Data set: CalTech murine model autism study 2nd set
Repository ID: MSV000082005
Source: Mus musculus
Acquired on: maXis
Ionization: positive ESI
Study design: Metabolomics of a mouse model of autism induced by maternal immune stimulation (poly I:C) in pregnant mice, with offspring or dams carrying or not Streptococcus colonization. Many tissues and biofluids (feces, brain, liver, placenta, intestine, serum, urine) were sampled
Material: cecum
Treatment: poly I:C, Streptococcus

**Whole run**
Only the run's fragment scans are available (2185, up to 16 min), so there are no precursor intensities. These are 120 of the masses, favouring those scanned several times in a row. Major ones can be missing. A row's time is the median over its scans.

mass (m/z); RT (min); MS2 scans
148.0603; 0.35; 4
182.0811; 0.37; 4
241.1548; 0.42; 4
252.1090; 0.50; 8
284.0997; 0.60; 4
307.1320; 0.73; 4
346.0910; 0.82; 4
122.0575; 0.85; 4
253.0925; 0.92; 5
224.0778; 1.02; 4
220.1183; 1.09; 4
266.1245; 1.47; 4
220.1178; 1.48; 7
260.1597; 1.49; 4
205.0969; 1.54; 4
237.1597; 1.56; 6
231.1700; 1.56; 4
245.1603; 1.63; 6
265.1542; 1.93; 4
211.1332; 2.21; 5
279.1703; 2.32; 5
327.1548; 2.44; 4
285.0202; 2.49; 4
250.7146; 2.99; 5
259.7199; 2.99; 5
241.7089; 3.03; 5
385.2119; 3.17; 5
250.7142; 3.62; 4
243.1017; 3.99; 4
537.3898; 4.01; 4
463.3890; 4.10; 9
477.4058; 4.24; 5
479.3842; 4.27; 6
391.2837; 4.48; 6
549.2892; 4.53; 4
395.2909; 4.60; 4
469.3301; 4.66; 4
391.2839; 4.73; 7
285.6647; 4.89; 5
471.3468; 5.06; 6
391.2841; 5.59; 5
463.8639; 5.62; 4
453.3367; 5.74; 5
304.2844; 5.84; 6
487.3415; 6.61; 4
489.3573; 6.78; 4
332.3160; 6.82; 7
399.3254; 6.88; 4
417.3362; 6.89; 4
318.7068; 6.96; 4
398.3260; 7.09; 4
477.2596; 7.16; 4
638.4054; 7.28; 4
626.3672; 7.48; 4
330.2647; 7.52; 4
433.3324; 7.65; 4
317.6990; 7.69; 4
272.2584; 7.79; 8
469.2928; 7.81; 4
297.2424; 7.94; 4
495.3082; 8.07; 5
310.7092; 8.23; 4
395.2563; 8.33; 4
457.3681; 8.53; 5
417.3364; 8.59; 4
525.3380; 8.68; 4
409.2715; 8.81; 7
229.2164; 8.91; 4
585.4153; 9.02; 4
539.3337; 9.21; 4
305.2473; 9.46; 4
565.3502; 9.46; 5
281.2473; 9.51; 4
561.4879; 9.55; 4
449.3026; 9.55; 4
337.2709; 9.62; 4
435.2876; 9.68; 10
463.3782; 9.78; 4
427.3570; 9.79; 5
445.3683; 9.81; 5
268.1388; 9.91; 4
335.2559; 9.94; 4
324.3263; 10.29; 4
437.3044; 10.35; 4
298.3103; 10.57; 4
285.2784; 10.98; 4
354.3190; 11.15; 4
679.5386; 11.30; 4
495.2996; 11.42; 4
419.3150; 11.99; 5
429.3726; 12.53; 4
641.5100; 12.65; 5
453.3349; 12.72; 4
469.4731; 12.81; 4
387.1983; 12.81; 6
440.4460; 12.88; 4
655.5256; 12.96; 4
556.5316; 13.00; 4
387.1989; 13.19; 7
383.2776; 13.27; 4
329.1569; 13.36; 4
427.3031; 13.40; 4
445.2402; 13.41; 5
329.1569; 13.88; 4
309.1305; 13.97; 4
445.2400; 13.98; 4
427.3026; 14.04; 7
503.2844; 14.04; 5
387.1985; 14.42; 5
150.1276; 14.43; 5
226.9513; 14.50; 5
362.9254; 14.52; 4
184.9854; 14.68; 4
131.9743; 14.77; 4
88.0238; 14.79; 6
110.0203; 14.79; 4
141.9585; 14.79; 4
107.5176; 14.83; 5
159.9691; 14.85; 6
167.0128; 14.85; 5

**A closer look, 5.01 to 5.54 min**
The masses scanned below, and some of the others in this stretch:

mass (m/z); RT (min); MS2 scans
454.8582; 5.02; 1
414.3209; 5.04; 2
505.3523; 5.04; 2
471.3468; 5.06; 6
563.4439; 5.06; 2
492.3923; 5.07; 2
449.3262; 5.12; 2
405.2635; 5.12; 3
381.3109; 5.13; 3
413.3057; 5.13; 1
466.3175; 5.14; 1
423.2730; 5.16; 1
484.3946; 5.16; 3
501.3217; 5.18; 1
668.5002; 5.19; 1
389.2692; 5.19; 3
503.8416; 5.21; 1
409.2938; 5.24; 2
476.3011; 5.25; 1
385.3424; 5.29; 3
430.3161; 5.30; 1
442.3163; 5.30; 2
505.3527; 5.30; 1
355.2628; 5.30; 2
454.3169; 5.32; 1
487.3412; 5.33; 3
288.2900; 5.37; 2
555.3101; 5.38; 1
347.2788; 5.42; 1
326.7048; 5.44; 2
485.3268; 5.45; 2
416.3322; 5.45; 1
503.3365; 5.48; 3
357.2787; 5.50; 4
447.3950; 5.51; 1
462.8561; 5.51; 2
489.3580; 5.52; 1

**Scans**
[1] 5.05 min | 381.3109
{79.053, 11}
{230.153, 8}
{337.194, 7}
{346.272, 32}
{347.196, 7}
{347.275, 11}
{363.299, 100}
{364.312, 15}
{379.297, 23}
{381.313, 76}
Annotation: Likely formula C22H40N2O3 ([M+H]+, ion C22H41N2O3+). Confidence 0.81.
Assigned peaks: 363.299 C22H39N2O2+ loss of H2O | 381.313 C22H41N2O3+ (precursor)

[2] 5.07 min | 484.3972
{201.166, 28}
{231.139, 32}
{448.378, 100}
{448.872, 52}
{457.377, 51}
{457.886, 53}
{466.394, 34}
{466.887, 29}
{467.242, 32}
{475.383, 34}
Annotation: Precursor loses 2 H2O to 448.378.

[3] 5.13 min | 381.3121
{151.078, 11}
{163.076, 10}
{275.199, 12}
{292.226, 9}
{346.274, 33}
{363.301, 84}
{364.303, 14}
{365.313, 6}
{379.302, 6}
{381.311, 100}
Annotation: Best ion formula, uncertain: C22H41N2O3+. Confidence 0.82.
Assigned peaks: 163.076 C10H11O2+ | 292.226 C18H30NO2+ loss of C4H11NO | 346.274 C22H36NO2+ loss of H2O + NH3 | 363.301 C22H39N2O2+ loss of H2O | 381.311 C22H41N2O3+ (precursor)

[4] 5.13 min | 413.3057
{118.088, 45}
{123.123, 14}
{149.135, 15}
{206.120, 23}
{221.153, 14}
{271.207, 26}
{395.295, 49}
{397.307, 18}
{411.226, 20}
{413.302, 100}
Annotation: Precursor loses H2O to 395.295. Low-mass fragments fit 118.088 C5H12NO2+.

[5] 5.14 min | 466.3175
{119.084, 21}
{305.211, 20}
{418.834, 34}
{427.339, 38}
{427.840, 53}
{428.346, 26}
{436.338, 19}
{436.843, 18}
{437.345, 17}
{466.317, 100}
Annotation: Best ion formula, uncertain: C26H44NO6+. Much of the strong signal is not assigned to this ion.

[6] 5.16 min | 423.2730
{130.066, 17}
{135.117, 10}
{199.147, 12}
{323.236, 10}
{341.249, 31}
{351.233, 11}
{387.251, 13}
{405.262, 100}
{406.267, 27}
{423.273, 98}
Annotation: Likely formula C24H38O6 ([M+H]+, ion C24H39O6+). Confidence 0.83.
Assigned peaks: 135.117 C10H15+ | 323.236 C23H31O+ | 341.249 C23H33O2+ | 351.233 C24H31O2+ | 387.251 C24H35O4+ loss of 2 H2O | 405.262 C24H37O5+ loss of H2O | 423.273 C24H39O6+ (precursor)

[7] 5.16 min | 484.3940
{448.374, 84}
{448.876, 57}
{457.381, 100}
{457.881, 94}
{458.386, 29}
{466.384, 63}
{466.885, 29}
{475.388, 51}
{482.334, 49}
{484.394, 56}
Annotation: Precursor loses H2O to 466.384, 2 H2O to 448.374.

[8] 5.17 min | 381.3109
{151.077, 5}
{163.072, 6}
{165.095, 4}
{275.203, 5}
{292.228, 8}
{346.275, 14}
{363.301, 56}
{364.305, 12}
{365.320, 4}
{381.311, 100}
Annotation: Best ion formula, uncertain: C22H41N2O3+. Confidence 0.82.
Assigned peaks: 151.077 C9H11O2+ | 292.228 C18H30NO2+ loss of C4H11NO | 346.275 C22H36NO2+ loss of H2O + NH3 | 363.301 C22H39N2O2+ loss of H2O | 381.311 C22H41N2O3+ (precursor)

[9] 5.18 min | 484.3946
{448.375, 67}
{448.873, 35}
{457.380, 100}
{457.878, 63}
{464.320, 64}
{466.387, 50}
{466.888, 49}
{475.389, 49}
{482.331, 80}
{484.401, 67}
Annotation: Precursor loses 2 H2O to 448.375.

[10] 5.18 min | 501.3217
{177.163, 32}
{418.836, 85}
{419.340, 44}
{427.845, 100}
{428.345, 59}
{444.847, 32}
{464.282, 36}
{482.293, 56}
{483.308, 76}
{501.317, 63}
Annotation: Unassigned.

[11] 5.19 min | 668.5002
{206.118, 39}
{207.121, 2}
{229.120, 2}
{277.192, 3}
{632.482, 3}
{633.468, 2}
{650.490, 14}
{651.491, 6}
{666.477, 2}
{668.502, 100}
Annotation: Best ion formula, uncertain: C40H66N3O5+. Confidence 0.59.
Assigned peaks: 206.118 C12H16NO2+ | 229.120 C10H17N2O4+ | 277.192 C16H25N2O2+ | 632.482 C40H62N3O3+ loss of 2 H2O | 633.468 C40H61N2O4+ loss of H2O + NH3 | 650.490 C40H64N3O4+ loss of H2O | 668.502 C40H66N3O5+ (precursor)

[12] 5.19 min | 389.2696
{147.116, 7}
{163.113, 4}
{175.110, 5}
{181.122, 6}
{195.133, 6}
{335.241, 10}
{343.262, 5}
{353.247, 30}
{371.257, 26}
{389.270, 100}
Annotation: Composition C24H37O4+; not identified further. Confidence 1.00. Likely class: Steroids and steroid derivatives.
Structure candidates, most likely first: 3,12-Diketocholanic acid, CC(CCC(=O)O)C1CCC2C3CCC4CC(=O)CCC4(C)C3CC(=O)C12C as [M+H]+, p=0.07 | 3beta,7alpha,12alpha-Trihydroxychol-5-en-24-oic Acid, CC(CCC(=O)O)C1CCC2C3C(O)C=C4CC(O)CCC4(C)C3CC(O)C12C as [M+H-H2O]+, p=0.04 | CC(CCC(=O)O)C1CCC2C3C(O)C(O)C4CC(O)CCC4(C)C3CC(O)C12C as [M+H-2H2O]+, p=0.03 | none of these, p=0.86
Assigned peaks: 163.113 C11H15O+ | 181.122 C11H17O2+ | 343.262 C23H35O2+ loss of CH2O2 | 353.247 C24H33O2+ loss of 2 H2O | 371.257 C24H35O3+ loss of H2O | 389.270 C24H37O4+ (precursor)

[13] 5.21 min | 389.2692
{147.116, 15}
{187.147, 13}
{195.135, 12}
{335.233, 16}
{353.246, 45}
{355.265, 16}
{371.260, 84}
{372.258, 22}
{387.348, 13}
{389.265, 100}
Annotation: Ranked ion formulas (unconfirmed): C24H37O4+ 0.94. Under C24H37O4+: fragment formulas: 371.260 C24H35O3+, 353.246 C24H33O2+, 187.147 C14H19+, 147.116 C11H15+. Precursor loses H2O to 371.260, 2 H2O to 353.246.

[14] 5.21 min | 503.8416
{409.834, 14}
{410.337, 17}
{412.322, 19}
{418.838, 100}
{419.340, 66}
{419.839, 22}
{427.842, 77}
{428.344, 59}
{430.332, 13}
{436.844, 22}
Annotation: Unknown.

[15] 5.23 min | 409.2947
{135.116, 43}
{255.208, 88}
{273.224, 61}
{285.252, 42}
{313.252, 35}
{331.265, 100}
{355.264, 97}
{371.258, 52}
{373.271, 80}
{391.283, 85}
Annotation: Tentatively Haemulcholate, CC(C(O)CC(=O)O)C1CCC2C3C(O)CC4CC(O)CCC4(C)C3CCC12C or a related isomer (C24H40O5, [M+H]+).

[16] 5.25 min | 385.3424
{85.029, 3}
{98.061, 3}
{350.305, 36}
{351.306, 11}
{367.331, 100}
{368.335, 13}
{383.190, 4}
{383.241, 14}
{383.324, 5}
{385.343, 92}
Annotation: Best ion formula, uncertain: C22H45N2O3+. Confidence 0.72.
Assigned peaks: 350.305 C22H40NO2+ loss of H2O + NH3 | 367.331 C22H43N2O2+ loss of H2O | 385.343 C22H45N2O3+ (precursor)

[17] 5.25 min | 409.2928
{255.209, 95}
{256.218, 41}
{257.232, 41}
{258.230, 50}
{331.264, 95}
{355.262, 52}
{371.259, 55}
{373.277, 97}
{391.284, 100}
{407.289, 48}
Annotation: Composition C24H41O5+; not identified further. This scan alone may not settle the call.

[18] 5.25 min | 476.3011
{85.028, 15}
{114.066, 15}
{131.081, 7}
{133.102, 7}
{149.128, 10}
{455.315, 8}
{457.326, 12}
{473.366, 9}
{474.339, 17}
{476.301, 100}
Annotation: Best ion formula, uncertain: C25H43NNaO6+. Another ion of the same compound would help confirm this.

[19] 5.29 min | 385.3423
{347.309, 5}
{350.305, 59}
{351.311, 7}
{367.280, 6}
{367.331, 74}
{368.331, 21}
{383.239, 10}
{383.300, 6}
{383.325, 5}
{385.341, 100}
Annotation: Likely formula C22H44N2O3 ([M+H]+, ion C22H45N2O3+). Confidence 0.70.
Assigned peaks: 350.305 C22H40NO2+ loss of H2O + NH3 | 367.331 C22H43N2O2+ loss of H2O | 385.341 C22H45N2O3+ (precursor)

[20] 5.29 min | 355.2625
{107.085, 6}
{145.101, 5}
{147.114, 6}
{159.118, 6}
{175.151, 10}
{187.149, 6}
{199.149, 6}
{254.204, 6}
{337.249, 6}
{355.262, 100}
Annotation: Composition C24H35O2+; not identified further.

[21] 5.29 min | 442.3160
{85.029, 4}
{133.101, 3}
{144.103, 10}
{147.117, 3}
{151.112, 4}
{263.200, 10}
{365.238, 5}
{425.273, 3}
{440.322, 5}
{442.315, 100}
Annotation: Best ion formula, uncertain: C24H44NO6+. Confidence 0.60.
Assigned peaks: 85.029 C4H5O2+ | 133.101 C10H13+ | 144.103 C7H14NO2+ | 147.117 C11H15+ | 151.112 C10H15O+ | 263.200 C17H27O2+ | 442.315 C24H44NO6+ (precursor)

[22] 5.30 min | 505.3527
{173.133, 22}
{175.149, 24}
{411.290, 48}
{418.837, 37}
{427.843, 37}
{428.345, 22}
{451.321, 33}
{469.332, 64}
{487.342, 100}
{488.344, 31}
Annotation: Composition C30H49O6+; not identified further. Confidence 1.00.
Assigned peaks: 173.133 C13H17+ | 175.149 C13H19+ | 411.290 C27H39O3+ | 451.321 C30H43O3+ loss of 3 H2O | 469.332 C30H45O4+ loss of 2 H2O | 487.342 C30H47O5+ loss of H2O

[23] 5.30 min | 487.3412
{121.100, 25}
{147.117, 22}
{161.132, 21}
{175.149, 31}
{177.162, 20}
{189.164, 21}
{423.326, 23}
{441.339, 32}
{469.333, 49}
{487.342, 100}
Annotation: Likely formula C30H46O5 ([M+H]+, ion C30H47O5+). Confidence 0.91.
Assigned peaks: 121.100 C9H13+ | 147.117 C11H15+ | 161.132 C12H17+ | 175.149 C13H19+ | 189.164 C14H21+ | 423.326 C29H43O2+ loss of CH2O2 + H2O | 441.339 C29H45O3+ loss of CH2O2 | 469.333 C30H45O4+ loss of H2O | 487.342 C30H47O5+ (precursor)

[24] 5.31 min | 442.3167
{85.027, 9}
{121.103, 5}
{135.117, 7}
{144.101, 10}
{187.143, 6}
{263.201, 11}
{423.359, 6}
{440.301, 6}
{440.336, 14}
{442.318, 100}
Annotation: [M+H]+ of CAR 17:2;O2, C24H43NO6 (rule-based lipid annotation).
Assigned peaks: 85.027 C4H5O2+ | 135.117 C10H15+ | 144.101 C7H14NO2+ | 263.201 C17H27O2+ | 442.318 C24H44NO6+ (precursor)

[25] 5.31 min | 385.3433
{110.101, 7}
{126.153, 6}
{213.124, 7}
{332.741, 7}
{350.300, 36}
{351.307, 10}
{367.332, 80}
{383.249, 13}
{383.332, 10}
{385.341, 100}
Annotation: Best ion formula, uncertain: C22H45N2O3+. Confidence 0.80.
Assigned peaks: 367.332 C22H43N2O2+ loss of H2O | 385.341 C22H45N2O3+ (precursor)

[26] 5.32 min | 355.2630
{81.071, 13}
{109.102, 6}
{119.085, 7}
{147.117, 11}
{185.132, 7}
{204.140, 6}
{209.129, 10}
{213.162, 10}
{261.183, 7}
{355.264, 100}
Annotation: Best ion formula, uncertain: C24H35O2+.

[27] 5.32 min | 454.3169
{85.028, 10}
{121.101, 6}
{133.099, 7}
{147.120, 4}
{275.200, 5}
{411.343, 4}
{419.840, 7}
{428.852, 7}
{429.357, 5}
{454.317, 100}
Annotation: Best ion formula, uncertain: C25H44NO6+.

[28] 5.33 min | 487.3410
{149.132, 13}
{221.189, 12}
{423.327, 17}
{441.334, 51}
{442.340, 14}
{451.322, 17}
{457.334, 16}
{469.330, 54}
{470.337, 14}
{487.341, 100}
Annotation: Composition C30H47O5+; not identified further. Confidence 0.99.
Assigned peaks: 149.132 C11H17+ | 221.189 C15H25O+ | 423.327 C29H43O2+ loss of CH2O2 + H2O | 441.334 C29H45O3+ loss of CH2O2 | 451.322 C30H43O3+ loss of 2 H2O | 457.334 C29H45O4+ loss of CH2O | 469.330 C30H45O4+ loss of H2O | 470.337 C30H46O4+• | 487.341 C30H47O5+ (precursor)

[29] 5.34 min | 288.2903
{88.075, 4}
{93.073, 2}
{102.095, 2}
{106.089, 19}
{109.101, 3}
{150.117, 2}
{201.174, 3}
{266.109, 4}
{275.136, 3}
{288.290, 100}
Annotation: Best ion formula, uncertain: C17H38NO2+.

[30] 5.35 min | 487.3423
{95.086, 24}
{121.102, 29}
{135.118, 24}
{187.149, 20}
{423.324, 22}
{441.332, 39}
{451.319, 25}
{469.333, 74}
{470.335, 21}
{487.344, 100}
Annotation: Composition C30H47O5+; not identified further. Confidence 1.00.
Assigned peaks: 95.086 C7H11+ | 121.102 C9H13+ | 135.118 C10H15+ | 187.149 C14H19+ | 423.324 C29H43O2+ loss of CH2O2 + H2O | 451.319 C30H43O3+ loss of 2 H2O | 469.333 C30H45O4+ loss of H2O | 487.344 C30H47O5+ (precursor)

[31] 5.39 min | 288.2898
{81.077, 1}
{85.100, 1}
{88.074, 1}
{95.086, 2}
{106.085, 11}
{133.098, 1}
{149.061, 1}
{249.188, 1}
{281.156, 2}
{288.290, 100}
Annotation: Composition C17H38NO2+; not identified further. Confidence 0.95.
Structure candidates for C17H34O2 [M+NH4]+, most likely first: FA 17:0, CCCCCCCCCCCCCCCCC(=O)O, p=0.25 | Methyl hexadecanoate, CCCCCCCCCCCCCCCC(=O)OC, p=0.20 | none of these, p=0.55
Assigned peaks: 85.100 C6H13+ | 95.086 C7H11+ | 106.085 C4H12NO2+ | 288.290 C17H38NO2+ (precursor)

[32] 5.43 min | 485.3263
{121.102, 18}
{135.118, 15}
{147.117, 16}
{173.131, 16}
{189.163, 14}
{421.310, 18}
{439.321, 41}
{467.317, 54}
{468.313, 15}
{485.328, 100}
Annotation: Composition C30H45O5+; not identified further. Confidence 1.00.
Assigned peaks: 121.102 C9H13+ | 135.118 C10H15+ | 147.117 C11H15+ | 173.131 C13H17+ | 189.163 C14H21+ | 421.310 C29H41O2+ loss of CH2O2 + H2O | 439.321 C29H43O3+ loss of CH2O2 | 467.317 C30H43O4+ loss of H2O | 485.328 C30H45O5+ (precursor)

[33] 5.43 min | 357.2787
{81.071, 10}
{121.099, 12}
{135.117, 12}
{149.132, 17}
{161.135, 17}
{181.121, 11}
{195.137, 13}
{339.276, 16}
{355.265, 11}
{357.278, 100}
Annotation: Composition C24H37O2+; not identified further.

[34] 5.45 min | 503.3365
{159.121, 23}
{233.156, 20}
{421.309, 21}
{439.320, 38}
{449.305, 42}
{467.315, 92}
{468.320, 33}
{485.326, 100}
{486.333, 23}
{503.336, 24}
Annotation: Likely formula C30H46O6 ([M+H]+, ion C30H47O6+). Confidence 0.88. Likely class: Prenol lipids.
Assigned peaks: 233.156 C15H21O2+ | 421.309 C29H41O2+ | 439.320 C29H43O3+ loss of CH2O2 + H2O | 449.305 C30H41O3+ loss of 3 H2O | 467.315 C30H43O4+ loss of 2 H2O | 485.326 C30H45O5+ loss of H2O | 486.333 C30H46O5+• | 503.336 C30H47O6+ (precursor)

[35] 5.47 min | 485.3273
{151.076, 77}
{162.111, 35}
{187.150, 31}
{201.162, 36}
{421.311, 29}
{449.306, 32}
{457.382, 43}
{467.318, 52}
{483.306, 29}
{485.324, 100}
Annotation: Composition C30H45O5+; not identified further.

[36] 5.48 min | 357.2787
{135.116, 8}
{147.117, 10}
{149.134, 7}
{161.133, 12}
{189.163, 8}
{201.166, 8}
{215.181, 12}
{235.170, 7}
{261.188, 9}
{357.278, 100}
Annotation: Composition C24H37O2+; not identified further.

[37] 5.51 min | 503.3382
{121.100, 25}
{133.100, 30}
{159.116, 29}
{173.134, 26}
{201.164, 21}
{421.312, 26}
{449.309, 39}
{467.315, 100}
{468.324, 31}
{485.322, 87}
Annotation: Composition C30H47O6+; not identified further.

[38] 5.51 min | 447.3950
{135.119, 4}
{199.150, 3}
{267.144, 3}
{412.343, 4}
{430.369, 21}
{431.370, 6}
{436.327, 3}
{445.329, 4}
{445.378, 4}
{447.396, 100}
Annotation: Best ion formula, uncertain: C28H51N2O2+.

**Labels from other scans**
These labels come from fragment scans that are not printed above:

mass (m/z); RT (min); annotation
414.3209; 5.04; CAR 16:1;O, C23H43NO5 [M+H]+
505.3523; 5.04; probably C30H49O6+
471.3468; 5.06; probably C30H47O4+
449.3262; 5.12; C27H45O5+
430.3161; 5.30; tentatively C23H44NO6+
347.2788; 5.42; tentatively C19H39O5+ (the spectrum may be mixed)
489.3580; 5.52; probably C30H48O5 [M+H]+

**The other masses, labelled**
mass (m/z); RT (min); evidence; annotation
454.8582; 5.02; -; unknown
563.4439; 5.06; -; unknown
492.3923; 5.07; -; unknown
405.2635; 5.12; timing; probably [M+H-H2O]+ of the molecule that gives 423.2730 (C24H38O6)
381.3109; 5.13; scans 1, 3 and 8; probably C22H40N2O3 [M+H]+
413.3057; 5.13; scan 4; unknown
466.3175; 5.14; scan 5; tentatively C26H44NO6+ (the spectrum may be mixed)
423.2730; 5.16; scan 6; probably C24H38O6 [M+H]+
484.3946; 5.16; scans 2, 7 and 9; unknown
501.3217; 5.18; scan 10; unknown
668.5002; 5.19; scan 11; tentatively C40H66N3O5+
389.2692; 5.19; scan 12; C24H37O4+
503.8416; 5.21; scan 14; unknown
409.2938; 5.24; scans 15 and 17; tentatively Haemulcholate or an isomer, C24H40O5 [M+H]+
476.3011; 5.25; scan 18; tentatively C25H43NNaO6+
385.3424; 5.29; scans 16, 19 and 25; probably C22H44N2O3 [M+H]+
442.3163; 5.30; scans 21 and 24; CAR 17:2;O2, C24H43NO6 [M+H]+
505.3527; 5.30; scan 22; C30H49O6+
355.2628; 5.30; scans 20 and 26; probably C24H35O2+
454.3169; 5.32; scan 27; tentatively C25H44NO6+
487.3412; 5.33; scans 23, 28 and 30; probably C30H46O5 [M+H]+
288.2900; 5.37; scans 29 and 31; tentatively C17H38NO2+
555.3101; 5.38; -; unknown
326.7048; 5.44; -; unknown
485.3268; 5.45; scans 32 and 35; C30H45O5+
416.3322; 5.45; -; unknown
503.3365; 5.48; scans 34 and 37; probably C30H46O6 [M+H]+
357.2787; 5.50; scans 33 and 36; probably C24H37O2+
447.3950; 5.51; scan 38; tentatively C28H51N2O2+
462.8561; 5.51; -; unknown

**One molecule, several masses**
- At 5.16 min, 2 masses probably come from one molecule, C24H38O6: 423.2730 [M+H]+ and 405.2635 [M+H-H2O]+.